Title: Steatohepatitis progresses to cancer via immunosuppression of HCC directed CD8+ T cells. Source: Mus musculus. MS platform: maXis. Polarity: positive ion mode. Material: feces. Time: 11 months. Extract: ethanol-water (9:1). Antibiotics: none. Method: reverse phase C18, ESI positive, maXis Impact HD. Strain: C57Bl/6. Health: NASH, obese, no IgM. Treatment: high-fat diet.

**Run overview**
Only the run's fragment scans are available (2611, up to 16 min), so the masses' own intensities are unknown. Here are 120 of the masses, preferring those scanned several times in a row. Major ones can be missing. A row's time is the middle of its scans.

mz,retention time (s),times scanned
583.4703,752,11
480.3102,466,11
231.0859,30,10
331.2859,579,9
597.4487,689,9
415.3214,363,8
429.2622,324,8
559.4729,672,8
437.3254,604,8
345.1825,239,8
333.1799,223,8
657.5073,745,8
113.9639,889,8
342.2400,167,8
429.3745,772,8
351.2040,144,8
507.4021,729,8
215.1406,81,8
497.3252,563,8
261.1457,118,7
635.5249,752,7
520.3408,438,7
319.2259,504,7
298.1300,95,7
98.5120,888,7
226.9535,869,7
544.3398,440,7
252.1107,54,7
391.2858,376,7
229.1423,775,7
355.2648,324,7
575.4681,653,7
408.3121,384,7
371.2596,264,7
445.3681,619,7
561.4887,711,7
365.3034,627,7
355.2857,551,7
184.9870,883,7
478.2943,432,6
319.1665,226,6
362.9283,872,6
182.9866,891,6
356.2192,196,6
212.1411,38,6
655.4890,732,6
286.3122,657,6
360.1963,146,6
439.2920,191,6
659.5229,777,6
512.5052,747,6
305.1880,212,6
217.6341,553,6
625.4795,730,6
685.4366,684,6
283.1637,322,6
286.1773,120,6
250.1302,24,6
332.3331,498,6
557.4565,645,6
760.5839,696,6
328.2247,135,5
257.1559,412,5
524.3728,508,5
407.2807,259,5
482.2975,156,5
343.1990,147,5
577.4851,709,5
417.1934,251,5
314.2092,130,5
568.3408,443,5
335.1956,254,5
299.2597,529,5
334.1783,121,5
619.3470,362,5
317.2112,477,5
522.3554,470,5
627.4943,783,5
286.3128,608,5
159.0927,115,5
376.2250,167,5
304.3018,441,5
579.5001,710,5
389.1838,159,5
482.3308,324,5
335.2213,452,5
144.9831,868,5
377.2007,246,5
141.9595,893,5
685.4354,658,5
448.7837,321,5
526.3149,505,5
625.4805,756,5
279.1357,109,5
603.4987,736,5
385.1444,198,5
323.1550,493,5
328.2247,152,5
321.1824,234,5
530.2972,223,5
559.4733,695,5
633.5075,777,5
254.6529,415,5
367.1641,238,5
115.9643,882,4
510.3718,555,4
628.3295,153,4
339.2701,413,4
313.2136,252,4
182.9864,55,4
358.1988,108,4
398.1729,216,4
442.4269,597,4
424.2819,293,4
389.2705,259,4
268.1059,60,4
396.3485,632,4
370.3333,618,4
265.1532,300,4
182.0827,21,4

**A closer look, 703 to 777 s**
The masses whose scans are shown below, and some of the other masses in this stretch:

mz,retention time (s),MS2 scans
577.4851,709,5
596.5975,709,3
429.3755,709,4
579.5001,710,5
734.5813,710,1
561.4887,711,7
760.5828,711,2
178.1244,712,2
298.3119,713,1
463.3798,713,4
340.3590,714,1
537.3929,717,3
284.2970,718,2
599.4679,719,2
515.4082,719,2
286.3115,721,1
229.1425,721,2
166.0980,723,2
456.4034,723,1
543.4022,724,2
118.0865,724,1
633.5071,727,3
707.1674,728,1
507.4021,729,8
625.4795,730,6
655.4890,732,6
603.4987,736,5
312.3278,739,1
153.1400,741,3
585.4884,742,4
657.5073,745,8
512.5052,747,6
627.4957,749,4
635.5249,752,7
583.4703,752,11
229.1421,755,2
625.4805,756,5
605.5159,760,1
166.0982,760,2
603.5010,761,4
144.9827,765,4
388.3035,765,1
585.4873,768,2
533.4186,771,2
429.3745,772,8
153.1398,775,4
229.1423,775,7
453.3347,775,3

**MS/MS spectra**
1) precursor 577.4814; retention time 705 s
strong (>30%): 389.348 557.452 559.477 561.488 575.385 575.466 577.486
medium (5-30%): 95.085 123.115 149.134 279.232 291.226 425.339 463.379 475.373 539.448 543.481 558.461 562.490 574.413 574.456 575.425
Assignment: Ion formula probably C36H65O5+. A better scan would help confirm this.

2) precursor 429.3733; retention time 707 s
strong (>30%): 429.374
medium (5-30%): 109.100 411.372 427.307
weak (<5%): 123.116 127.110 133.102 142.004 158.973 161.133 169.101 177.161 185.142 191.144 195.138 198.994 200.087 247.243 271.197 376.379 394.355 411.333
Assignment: Ion formula probably C29H49O2+.

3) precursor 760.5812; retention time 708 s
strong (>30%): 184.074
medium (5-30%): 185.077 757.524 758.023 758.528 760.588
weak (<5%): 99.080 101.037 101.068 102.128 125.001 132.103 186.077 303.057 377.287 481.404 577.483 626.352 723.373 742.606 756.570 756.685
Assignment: Lipid PC 34:1 (C42H82NO8P, [M+H]+); chains and positions are not fixed.
Fragment ions:
- 760.588 C42H83NO8P+ precursor
- 184.074 C5H15NO4P+

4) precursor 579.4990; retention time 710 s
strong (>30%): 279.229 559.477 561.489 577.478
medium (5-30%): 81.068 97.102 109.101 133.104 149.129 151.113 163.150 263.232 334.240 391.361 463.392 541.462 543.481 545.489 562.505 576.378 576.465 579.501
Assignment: Ion formula probably C36H67O5+.

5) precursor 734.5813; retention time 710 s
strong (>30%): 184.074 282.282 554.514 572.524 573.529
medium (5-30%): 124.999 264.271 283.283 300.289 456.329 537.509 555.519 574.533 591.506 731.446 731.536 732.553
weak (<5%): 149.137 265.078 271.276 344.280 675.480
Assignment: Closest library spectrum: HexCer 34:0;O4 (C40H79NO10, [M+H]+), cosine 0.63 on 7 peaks; too weak to name it. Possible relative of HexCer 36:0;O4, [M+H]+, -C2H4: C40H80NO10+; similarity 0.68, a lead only. Formula candidates: C39H81N3O7P+, score 0.10. Mass differences fit C6H10O5 to 572.524, C6H12O6 to 554.514.

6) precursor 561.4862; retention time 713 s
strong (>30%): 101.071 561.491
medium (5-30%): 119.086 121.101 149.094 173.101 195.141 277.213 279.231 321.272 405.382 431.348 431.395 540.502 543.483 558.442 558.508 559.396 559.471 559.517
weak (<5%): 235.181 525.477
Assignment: Ion formula probably C36H65O4+. A better scan would help confirm this.

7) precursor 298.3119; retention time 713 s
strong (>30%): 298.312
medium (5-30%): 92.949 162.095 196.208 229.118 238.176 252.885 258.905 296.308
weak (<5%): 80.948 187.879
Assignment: Ion formula probably C19H40NO+.

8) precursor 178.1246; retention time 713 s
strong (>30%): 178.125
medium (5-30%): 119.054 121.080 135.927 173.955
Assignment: The ion is C11H16NO+. A better scan would help confirm this.

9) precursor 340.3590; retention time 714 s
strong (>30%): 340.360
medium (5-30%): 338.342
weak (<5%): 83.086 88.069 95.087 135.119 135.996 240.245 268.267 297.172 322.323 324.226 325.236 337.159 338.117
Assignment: Ion formula probably C22H46NO+. A better scan would help confirm this.

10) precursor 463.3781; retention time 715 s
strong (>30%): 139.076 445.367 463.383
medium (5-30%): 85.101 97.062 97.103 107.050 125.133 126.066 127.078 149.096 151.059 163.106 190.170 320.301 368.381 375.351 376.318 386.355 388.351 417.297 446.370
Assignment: The ion is C29H51O4+. A better scan would help confirm this.
Fragment ions:
- 463.383 C29H51O4+ precursor
- 445.367 C29H49O3+
- 375.351 C22H47O4+
- 149.096 C10H13O+
- 139.076 C8H11O2+
- 125.133 C9H17+
- 107.050 C7H7O+
- 97.103 C7H13+
- 85.101 C6H13+

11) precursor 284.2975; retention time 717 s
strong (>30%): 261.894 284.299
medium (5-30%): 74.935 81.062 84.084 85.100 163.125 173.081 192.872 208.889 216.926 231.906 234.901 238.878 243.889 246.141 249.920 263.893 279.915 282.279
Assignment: Ion formula probably C18H38NO+. A better scan would help confirm this. Some main peaks are unassigned, so the spectrum may be mixed.

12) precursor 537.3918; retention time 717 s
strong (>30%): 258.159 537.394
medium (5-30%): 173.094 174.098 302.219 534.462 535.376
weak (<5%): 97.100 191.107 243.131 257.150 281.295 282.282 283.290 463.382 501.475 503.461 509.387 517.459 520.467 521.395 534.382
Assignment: Ion formula probably C33H54NaO4+. Another ion of the same compound would help confirm this.
Fragment ions:
- 537.394 C33H54NaO4+ precursor
- 257.150 C15H22NaO2+
- 173.094 C10H14NaO+
- 97.100 C7H13+

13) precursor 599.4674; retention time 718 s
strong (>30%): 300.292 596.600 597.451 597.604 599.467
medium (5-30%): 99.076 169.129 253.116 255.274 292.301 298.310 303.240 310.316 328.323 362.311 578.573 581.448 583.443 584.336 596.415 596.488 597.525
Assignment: Ion formula probably C36H64NaO5+. Another ion of the same compound would help confirm this. Some main peaks are unassigned, so the spectrum may be mixed.

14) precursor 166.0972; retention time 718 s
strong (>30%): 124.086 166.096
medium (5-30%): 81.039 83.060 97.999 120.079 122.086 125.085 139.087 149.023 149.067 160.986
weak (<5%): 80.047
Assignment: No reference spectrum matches. No formula scored well. Mass differences fit HCN to 139.087, C2H2O to 124.086.

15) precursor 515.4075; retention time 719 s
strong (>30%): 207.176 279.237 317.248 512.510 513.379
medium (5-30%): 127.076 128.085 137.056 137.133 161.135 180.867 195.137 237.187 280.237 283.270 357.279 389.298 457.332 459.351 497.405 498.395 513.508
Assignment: Ion formula probably C33H55O4+. A better scan would help confirm this.
Fragment ions:
- 497.405 C33H53O3+
- 459.351 C29H47O4+
- 457.332 C29H45O4+
- 357.279 C24H37O2+
- 317.248 C21H33O2+
- 237.187 C15H25O2+
- 207.176 C14H23O+
- 195.137 C12H19O2+
- 137.133 C10H17+
- 127.076 C7H11O2+

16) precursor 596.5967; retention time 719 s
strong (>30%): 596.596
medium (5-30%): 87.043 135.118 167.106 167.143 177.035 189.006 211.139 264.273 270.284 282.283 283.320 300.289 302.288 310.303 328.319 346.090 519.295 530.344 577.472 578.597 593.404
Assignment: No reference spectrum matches. No formula scored well. By mass alone: 135.118 C10H15+, 87.043 C4H7O2+.

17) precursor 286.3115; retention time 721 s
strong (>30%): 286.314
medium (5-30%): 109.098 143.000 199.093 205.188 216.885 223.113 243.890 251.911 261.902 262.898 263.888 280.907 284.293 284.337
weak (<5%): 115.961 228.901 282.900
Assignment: Ion formula probably C18H40NO+. A better scan would help confirm this.

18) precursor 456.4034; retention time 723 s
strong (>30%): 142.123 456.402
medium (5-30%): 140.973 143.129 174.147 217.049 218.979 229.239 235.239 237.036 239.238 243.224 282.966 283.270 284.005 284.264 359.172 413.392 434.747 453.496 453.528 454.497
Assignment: Ion formula probably C27H54NO4+. A better scan would help confirm this.
Fragment ions:
- 456.402 C27H54NO4+ precursor
- 239.238 C16H31O+
- 142.123 C8H16NO+

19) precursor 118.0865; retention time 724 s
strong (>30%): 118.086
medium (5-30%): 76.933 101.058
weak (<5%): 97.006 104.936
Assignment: Ion formula probably C5H12NO2+.

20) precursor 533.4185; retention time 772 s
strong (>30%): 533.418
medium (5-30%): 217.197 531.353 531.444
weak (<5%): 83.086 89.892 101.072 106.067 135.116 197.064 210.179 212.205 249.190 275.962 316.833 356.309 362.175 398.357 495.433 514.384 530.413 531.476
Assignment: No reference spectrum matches. No formula scored well. By mass alone: 101.072 C4H9N2O+, 83.086 C6H11+.

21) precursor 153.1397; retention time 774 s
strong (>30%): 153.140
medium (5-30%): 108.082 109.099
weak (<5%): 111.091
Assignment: The ion is C9H17N2+.
Fragment ions:
- 153.140 C9H17N2+ precursor
- 111.091 C6H11N2+
- 108.082 C7H10N+

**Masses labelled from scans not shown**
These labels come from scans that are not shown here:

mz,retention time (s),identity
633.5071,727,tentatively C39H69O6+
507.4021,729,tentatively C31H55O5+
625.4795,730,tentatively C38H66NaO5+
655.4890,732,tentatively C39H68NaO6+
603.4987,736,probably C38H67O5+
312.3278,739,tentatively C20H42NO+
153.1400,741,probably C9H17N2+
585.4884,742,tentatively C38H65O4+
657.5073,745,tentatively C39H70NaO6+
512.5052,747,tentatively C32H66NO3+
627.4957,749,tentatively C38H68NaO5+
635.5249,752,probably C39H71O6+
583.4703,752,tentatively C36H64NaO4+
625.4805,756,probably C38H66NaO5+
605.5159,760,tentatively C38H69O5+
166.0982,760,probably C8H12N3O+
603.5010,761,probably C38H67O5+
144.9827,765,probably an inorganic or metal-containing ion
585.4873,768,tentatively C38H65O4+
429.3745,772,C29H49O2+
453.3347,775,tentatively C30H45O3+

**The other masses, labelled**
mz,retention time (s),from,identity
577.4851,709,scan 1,tentatively C36H65O5+
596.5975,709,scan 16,unknown
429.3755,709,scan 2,tentatively C29H49O2+
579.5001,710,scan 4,tentatively C36H67O5+
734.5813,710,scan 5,unknown
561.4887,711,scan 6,tentatively C36H65O4+
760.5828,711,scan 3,"PC 34:1, C42H82NO8P [M+H]+"
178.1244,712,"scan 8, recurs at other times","probably C11H16NO+ (perhaps background, or a peak's tail)"
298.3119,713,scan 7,tentatively C19H40NO+
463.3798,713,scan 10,probably C29H51O4+
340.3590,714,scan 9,tentatively C22H46NO+
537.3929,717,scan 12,tentatively C33H54NaO4+
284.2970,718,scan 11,tentatively C18H38NO+ (the spectrum may be mixed)
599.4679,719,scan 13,tentatively C36H64NaO5+ (the spectrum may be mixed)
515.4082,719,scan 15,tentatively C33H55O4+
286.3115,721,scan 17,tentatively C18H40NO+
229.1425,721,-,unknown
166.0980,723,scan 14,unknown
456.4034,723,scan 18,tentatively C27H54NO4+
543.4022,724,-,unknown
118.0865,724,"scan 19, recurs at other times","tentatively C5H12NO2+ (perhaps background, or a peak's tail)"
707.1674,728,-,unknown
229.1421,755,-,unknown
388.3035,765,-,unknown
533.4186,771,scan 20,unknown
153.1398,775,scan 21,C9H17N2+
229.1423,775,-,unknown